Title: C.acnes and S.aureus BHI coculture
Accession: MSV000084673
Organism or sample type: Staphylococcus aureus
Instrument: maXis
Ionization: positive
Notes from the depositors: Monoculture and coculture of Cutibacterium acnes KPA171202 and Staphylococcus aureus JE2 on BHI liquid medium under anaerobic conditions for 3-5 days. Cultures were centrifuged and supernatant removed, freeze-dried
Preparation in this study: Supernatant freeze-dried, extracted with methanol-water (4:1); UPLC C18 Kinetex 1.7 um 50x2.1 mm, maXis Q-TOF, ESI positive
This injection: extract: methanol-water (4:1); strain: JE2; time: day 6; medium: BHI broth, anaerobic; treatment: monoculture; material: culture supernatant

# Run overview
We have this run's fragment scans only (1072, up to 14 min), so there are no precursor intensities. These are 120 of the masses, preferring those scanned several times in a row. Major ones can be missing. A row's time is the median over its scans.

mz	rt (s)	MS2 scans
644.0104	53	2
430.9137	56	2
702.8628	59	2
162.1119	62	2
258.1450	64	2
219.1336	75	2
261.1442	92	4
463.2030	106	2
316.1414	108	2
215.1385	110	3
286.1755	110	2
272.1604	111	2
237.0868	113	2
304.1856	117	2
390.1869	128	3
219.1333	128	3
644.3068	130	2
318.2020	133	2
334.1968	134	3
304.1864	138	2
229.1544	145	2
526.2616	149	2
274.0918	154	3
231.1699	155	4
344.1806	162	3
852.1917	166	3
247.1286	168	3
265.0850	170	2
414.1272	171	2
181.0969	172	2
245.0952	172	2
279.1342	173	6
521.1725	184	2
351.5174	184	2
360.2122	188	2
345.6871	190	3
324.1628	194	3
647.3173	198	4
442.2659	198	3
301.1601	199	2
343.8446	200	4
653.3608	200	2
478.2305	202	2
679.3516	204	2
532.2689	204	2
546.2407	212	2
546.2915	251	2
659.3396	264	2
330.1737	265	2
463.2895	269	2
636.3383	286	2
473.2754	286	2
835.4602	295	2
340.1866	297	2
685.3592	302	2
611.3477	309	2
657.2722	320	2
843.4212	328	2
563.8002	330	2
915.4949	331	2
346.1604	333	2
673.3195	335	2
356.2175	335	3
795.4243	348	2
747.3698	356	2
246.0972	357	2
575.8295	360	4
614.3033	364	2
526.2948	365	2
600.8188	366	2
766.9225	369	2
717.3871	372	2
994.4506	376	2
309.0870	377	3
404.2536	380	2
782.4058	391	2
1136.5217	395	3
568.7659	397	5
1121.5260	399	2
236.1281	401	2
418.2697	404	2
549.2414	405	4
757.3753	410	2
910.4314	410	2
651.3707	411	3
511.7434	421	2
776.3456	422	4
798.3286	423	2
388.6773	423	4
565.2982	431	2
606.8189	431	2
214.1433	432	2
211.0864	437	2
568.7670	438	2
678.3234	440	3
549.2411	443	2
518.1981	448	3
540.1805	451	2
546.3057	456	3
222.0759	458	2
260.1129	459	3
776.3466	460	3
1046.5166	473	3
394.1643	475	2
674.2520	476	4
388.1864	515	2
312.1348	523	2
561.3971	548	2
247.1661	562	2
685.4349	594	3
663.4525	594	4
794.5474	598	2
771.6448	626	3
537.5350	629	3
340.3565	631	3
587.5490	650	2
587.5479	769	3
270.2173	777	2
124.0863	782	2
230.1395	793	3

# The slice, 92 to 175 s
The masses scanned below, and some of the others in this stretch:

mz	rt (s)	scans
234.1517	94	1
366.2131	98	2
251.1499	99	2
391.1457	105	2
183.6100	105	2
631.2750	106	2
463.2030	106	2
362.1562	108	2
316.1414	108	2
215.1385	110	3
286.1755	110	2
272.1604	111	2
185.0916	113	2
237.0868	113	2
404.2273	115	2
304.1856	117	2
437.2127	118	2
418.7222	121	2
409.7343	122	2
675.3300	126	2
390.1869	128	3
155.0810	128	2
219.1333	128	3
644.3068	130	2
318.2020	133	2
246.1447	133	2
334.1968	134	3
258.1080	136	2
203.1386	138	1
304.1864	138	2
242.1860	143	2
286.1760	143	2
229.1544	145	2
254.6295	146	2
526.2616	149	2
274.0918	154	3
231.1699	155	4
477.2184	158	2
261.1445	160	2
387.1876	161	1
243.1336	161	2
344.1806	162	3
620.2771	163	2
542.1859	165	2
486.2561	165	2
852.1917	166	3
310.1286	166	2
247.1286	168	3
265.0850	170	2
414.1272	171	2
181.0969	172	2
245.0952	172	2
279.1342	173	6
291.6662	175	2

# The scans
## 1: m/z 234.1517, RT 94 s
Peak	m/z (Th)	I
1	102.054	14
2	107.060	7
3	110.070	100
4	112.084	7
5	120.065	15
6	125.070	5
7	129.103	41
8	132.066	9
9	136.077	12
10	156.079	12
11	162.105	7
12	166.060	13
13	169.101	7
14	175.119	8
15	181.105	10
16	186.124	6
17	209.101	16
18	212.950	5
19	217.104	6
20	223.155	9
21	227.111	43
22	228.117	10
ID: Fragments with one fitting formula: 102.054 C4H8NO2+. Formula: undetermined. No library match.

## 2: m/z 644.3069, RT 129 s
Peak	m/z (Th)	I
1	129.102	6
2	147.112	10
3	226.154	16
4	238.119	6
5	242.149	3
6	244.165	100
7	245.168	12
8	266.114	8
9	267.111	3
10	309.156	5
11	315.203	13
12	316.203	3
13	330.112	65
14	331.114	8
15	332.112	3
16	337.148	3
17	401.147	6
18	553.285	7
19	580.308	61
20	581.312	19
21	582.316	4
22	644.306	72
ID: Best ion formula, uncertain: C27H46N7O9S+. (p = 0.68).
Fragment ions: 129.102 C6H13N2O+ | 147.112 C6H15N2O2+ | 226.154 C11H20N3O2+ | 244.165 C11H22N3O3+ | 266.114 C13H12N7+ | 401.147 C16H25N4O6S+ | 553.285 C26H41N4O9+ | 644.306 C27H46N7O9S+ precursor

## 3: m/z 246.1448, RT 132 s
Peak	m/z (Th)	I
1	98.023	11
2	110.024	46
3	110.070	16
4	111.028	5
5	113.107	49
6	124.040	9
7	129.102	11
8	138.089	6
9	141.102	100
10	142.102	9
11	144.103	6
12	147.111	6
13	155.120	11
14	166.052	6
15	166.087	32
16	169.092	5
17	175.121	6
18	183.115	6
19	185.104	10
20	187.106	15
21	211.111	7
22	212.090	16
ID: [M+H]+ of C10H19N3O4; a weak lead is Asn-Leu, CC(C)CC(NC(=O)C(N)CC(N)=O)C(=O)O or something close to it. (p = 0.60). Likely class: Carboxylic acids and derivatives.
Fragment ions: 98.023 C4H4NO2+ | 110.024 C5H4NO2+ | 110.070 C5H8N3+ | 113.107 C6H13N2+ | 129.102 C6H13N2O+ | 141.102 C7H13N2O+ | 187.106 C8H15N2O3+

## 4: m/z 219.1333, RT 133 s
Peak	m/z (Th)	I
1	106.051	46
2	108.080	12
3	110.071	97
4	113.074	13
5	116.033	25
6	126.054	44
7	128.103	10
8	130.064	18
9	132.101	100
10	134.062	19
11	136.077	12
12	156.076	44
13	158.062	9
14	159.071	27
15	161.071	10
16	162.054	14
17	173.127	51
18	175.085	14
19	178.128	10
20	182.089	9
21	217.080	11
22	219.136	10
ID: Best ion formula, uncertain: C9H19N2O4+. Possibly formed in the source.

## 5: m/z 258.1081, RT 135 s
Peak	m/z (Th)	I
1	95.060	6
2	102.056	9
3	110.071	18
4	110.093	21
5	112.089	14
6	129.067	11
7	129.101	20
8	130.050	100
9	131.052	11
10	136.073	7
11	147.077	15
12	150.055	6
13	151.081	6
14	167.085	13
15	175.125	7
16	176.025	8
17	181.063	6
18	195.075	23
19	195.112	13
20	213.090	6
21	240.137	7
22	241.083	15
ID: Ion C10H16N3O5+, likely [M+H]+ of C10H15N3O5; structure open. (p = 0.79). Likely class: Carboxylic acids and derivatives.
Fragment ions: 95.060 C5H7N2+ | 110.071 C5H8N3+ | 129.101 C6H13N2O+ | 130.050 C5H8NO3+ | 150.055 C8H8NO2+ | 195.075 C9H11N2O3+

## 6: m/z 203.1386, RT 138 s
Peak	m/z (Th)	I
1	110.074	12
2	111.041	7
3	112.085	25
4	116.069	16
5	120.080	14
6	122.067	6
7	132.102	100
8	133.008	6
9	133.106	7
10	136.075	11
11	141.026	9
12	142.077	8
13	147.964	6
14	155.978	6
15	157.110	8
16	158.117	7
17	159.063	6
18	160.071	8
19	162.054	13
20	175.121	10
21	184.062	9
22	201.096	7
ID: Best ion formula, uncertain: C9H19N2O3+. (p = 0.60). Likely class: Carboxylic acids and derivatives.
Ranked candidates for C9H18N2O3 [M+H]+: Ala-Ile, CCC(C)C(NC(=O)C(C)N)C(=O)O: 0.10 | Ala-Leu, CC(C)CC(NC(=O)C(C)N)C(=O)O: 0.04 | none of these: 0.86
Fragment ions: 116.069 C5H10NO2+ | 120.080 C8H10N+ | 132.102 C6H14NO2+ | 136.075 C8H10NO+ | 158.117 C8H16NO2+

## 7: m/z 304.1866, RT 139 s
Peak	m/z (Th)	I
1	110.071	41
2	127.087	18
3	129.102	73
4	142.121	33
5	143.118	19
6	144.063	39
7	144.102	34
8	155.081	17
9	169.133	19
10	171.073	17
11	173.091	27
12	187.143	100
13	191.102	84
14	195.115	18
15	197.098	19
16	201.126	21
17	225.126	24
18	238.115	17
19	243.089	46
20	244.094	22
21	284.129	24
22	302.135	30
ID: Ion C13H26N3O5+, likely [M+H]+ of C13H25N3O5; structure open. A better scan would help confirm this. (p = 0.89).
Fragment ions: 110.071 C5H8N3+ | 127.087 C6H11N2O+ | 129.102 C6H13N2O+ | 142.121 C8H16NO+ | 143.118 C7H15N2O+ | 144.102 C7H14NO2+ | 155.081 C7H11N2O2+ | 169.133 C9H17N2O+ | 173.091 C7H13N2O3+ | 187.143 C9H19N2O2+ | 191.102 C7H15N2O4+ | 201.126 C12H15N3+•

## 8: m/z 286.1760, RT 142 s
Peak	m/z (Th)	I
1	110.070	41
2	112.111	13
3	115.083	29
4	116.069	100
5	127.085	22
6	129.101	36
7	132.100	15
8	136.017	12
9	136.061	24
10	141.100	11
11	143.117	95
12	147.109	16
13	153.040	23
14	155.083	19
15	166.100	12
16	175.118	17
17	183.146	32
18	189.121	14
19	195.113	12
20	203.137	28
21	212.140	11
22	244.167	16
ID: Best ion formula, uncertain: C13H24N3O4+.

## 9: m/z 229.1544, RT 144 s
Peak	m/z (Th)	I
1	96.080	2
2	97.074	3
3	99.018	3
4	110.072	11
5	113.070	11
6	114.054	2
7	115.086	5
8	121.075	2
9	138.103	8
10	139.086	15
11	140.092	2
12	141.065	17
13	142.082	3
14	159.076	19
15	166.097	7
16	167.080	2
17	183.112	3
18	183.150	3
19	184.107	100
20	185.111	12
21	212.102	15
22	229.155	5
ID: Ion formula C11H21N2O3+; adduct and structure open. Possibly formed in the source. Much of the strong signal is not assigned to this ion.

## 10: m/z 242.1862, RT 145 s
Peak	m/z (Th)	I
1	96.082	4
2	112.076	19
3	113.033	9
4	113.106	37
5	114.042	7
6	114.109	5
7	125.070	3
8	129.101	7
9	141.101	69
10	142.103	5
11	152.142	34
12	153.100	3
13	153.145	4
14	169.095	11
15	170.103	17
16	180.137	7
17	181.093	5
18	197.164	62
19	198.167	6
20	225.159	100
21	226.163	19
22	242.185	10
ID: Ion C12H24N3O2+, likely [M+H]+ of C12H23N3O2; structure open. (p = 0.85).
Ranked candidates for C12H23N3O2 [M+H]+: 3-(4-aminobutyl)-6-(2-methylpropyl)piperazine-2,5-dione, CC(C)CC1NC(=O)C(CCCCN)NC1=O: 0.25 | 3-(4-aminobutyl)-6-[(2S)-butan-2-yl]piperazine-2,5-dione, CCC(C)C1NC(=O)C(CCCCN)NC1=O (in silico): 0.06 | none of these: 0.69
Fragment ions: 112.076 C6H10NO+ | 113.106 C6H13N2+ | 129.101 C6H13N2O+ | 141.101 C7H13N2O+ | 152.142 C10H18N+ | 180.137 C11H18NO+ | 197.164 C11H21N2O+ | 225.159 C12H21N2O2+ | 242.185 C12H24N3O2+ precursor

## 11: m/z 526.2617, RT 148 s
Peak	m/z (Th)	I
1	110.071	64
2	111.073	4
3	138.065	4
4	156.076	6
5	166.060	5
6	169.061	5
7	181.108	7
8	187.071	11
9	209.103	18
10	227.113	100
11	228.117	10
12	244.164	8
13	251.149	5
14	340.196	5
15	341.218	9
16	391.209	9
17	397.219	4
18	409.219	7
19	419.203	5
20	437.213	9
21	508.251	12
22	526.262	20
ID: [M+H]+ of C22H35N7O8; a weak lead is CC(C)CC(NC(=O)CNC(=O)C(N)CCC(=O)O)C(=O)NC(Cc1cnc[nH]1)C(=O)NC(C)C(=O)O or something close to it. (p = 0.52).
Ranked candidates for C22H35N7O8 [M+H]+: CC(C)CC(NC(=O)CNC(=O)C(N)CCC(=O)O)C(=O)NC(Cc1cnc[nH]1)C(=O)NC(C)C(=O)O: 0.24 | CCC(C)C(NC(=O)CNC(=O)C(N)CCC(=O)O)C(=O)NC(Cc1cnc[nH]1)C(=O)NC(C)C(=O)O (in silico): 0.03 | none of these: 0.73
Fragment ions: 110.071 C5H8N3+ | 138.065 C6H8N3O+ | 156.076 C6H10N3O2+ | 166.060 C7H8N3O2+ | 181.108 C8H13N4O+ | 209.103 C9H13N4O2+ | 227.113 C9H15N4O3+ | 244.164 C11H22N3O3+ | 251.149 C12H19N4O2+ | 419.203 C19H27N6O5+ | 437.213 C19H29N6O6+ | 508.251 C22H34N7O7+ | 526.262 C22H36N7O8+ precursor

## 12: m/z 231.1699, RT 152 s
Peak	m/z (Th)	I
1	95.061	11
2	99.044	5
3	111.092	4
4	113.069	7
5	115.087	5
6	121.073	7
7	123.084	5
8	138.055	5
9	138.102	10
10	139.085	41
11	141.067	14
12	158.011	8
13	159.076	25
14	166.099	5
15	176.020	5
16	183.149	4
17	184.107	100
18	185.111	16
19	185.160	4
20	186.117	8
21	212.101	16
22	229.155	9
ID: Fragments with one fitting formula: 159.076 C6H11N2O3+, 99.044 C5H7O2+. Formula: undetermined. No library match.

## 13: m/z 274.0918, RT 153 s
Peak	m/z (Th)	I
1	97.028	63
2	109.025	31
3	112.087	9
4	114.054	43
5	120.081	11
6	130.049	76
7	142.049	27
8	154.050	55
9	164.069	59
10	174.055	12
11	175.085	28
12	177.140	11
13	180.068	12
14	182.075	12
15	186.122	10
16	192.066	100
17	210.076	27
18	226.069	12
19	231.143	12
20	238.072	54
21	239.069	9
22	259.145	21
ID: Ion formula C11H16NO7+; adduct and structure open. A better scan would help confirm this. (p = 0.97).
Ranked candidates for C11H17NO8 [M+H-H2O]+: O=C(O)C1CCC(=O)N1CC1(O)OCC(O)C(O)C1O: 0.07 | N-Fructosyl pyroglutamate, O=C(O)C1CCC(=O)N1CC1(O)OC(CO)C(O)C1O: 0.07 | none of these: 0.86
Fragment ions: 97.028 C5H5O2+ | 114.054 C5H8NO2+ | 120.081 C8H10N+ | 130.049 C5H8NO3+ | 142.049 C6H8NO3+ | 154.050 C7H8NO3+ | 164.069 C9H10NO2+ | 226.069 C10H12NO5+

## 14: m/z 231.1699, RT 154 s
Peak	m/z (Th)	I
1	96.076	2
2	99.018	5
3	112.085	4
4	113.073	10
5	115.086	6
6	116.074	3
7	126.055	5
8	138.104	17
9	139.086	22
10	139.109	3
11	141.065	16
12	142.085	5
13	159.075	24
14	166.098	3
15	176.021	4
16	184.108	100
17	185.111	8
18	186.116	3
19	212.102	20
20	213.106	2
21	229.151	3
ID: Fragments with one fitting formula: 115.086 C5H11N2O+. Tentative formulas, best first: C11H23N2O3+ 0.12. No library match.

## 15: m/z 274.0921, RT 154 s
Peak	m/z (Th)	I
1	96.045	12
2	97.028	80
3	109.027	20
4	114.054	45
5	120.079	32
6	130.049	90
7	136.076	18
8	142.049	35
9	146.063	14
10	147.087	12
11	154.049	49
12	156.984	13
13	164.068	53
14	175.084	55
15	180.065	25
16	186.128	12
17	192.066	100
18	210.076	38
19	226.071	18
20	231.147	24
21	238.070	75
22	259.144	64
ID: Best ion formula, uncertain: C11H16NO7+. A better scan would help confirm this. (p = 0.78).
Fragment ions: 97.028 C5H5O2+ | 109.027 C6H5O2+ | 114.054 C5H8NO2+ | 120.079 C8H10N+ | 130.049 C5H8NO3+ | 142.049 C6H8NO3+ | 154.049 C7H8NO3+ | 180.065 C9H10NO3+ | 210.076 C10H12NO4+ | 226.071 C10H12NO5+ | 238.070 C11H12NO5+

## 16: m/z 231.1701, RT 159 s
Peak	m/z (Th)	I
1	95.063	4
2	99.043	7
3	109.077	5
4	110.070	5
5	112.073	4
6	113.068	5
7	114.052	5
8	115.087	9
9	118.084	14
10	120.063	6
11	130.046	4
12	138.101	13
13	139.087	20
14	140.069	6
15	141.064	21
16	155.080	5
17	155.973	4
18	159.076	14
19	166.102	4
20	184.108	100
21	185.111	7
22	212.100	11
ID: Reads as inorganic or metal-containing ion. A better scan would help confirm this. (p = 0.78)

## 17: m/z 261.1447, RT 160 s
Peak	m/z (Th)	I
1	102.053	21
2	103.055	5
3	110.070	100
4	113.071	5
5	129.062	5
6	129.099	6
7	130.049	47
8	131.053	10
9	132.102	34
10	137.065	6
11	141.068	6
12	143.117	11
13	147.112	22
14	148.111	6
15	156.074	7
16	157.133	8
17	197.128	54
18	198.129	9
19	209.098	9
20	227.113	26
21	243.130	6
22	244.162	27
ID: Best ion formula, uncertain: C11H21N2O5+. Possibly formed in the source.

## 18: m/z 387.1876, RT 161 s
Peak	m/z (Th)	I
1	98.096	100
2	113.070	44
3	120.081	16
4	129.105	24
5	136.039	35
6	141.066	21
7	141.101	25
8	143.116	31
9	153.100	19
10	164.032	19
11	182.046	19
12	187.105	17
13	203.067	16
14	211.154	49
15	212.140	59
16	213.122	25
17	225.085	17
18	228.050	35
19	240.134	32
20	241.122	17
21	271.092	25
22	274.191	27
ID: Neutral losses: C6H8O6 to 211.154. Fragments with one fitting formula: 141.066 C6H9N2O2+, 120.081 C8H10N+, 113.070 C5H9N2O+, 98.096 C6H12N+. Formula: undetermined. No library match.

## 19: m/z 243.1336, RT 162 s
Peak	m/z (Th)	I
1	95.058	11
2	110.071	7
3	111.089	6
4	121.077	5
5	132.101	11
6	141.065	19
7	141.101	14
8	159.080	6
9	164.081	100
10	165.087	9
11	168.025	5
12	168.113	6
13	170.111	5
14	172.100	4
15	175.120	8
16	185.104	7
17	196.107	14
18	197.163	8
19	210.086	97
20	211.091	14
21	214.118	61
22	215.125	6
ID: Best ion formula, uncertain: C11H19N2O4+. A better scan would help confirm this. Much of the strong signal is not assigned to this ion.

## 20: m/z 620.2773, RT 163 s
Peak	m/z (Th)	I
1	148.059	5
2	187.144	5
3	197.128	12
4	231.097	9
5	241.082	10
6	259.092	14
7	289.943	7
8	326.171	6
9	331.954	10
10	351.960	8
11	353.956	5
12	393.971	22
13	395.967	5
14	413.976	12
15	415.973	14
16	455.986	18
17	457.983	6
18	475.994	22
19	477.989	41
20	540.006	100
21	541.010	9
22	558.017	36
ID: Ion formula C25H42N5O13+; adduct and structure open. A better scan would help confirm this. Much of the strong signal is not assigned to this ion.

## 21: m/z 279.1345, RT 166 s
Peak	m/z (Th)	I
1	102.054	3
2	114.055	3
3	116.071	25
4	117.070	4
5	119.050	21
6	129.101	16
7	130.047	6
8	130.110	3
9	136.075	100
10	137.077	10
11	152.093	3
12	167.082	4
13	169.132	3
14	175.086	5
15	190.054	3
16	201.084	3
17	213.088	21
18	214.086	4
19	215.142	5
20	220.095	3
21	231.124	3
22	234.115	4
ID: [M+H]+ of C14H18N2O4; a weak lead is tyrosyl-proline, NC(Cc1ccc(O)cc1)C(=O)N1CCCC1C(=O)O or something close to it. (p = 0.54). Likely class: Carboxylic acids and derivatives.
Ranked candidates for C14H18N2O4 [M+H]+: tyrosyl-proline, NC(Cc1ccc(O)cc1)C(=O)N1CCCC1C(=O)O: 0.37 | none of these: 0.63
Fragment ions: 116.071 C5H10NO2+ | 129.101 C6H13N2O+ | 136.075 C8H10NO+ | 167.082 C8H11N2O2+ | 175.086 C10H11N2O+

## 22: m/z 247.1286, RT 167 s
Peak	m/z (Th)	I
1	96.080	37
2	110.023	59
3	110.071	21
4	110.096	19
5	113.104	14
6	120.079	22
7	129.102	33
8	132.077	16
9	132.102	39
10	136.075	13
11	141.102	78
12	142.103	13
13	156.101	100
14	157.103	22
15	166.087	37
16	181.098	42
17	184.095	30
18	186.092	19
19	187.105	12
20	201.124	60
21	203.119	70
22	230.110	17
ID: Best ion formula, uncertain: C10H19N2O5+.

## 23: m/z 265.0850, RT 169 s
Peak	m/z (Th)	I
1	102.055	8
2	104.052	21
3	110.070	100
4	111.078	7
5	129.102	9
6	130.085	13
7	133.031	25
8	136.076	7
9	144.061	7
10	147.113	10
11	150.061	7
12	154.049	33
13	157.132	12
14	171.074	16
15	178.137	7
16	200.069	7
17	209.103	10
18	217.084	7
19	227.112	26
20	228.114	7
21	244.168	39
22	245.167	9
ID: Fragments with one fitting formula: 147.113 C6H15N2O2+, 136.076 C8H10NO+, 129.102 C6H13N2O+, 102.055 C4H8NO2+. Formula: undetermined. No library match.

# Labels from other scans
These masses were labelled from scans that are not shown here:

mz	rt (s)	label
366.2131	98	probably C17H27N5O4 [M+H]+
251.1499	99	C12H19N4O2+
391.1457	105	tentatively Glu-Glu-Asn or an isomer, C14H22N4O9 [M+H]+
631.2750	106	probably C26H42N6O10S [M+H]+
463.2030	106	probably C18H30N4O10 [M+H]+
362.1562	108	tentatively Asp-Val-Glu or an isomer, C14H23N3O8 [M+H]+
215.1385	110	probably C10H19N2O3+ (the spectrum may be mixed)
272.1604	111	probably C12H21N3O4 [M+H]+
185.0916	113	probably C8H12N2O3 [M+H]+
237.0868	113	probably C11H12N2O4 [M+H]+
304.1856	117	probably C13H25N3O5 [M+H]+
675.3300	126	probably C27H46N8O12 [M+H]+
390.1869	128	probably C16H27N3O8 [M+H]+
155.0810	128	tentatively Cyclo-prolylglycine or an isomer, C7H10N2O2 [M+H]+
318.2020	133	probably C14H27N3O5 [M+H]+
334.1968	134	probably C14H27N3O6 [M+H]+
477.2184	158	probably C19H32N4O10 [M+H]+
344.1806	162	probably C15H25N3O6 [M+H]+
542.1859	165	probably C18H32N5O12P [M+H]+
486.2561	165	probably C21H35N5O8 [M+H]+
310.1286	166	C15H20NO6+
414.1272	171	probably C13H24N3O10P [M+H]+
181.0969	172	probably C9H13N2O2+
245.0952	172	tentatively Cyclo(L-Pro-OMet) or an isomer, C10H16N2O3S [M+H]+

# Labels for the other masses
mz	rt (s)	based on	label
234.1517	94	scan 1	unassigned
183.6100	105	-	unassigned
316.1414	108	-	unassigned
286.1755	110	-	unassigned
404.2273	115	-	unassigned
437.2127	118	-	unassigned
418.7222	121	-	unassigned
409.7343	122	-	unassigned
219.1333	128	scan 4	tentatively C9H19N2O4+
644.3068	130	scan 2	tentatively C27H46N7O9S+
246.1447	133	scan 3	tentatively Asn-Leu or an isomer, C10H19N3O4 [M+H]+
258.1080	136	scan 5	probably C10H15N3O5 [M+H]+
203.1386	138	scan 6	tentatively C9H19N2O3+
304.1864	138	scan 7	probably C13H25N3O5 [M+H]+
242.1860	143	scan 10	probably C12H23N3O2 [M+H]+
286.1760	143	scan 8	tentatively C13H24N3O4+
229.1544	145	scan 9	probably C11H21N2O3+ (the spectrum may be mixed)
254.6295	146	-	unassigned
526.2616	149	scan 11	tentatively CC(C)CC(NC(=O)CNC(=O)C(N)CCC(=O)O)C(=O)NC(Cc1cnc[nH]1)C(=O)NC(C)C(=O)O or an isomer, C22H35N7O8 [M+H]+
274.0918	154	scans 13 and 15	probably C11H16NO7+
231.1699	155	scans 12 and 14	unassigned
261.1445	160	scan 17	tentatively C11H21N2O5+
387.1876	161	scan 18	unassigned
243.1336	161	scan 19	tentatively C11H19N2O4+ (the spectrum may be mixed)
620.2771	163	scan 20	probably C25H42N5O13+ (the spectrum may be mixed)
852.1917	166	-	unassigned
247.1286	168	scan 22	tentatively C10H19N2O5+
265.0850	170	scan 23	unassigned
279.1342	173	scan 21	tentatively tyrosyl-proline or an isomer, C14H18N2O4 [M+H]+
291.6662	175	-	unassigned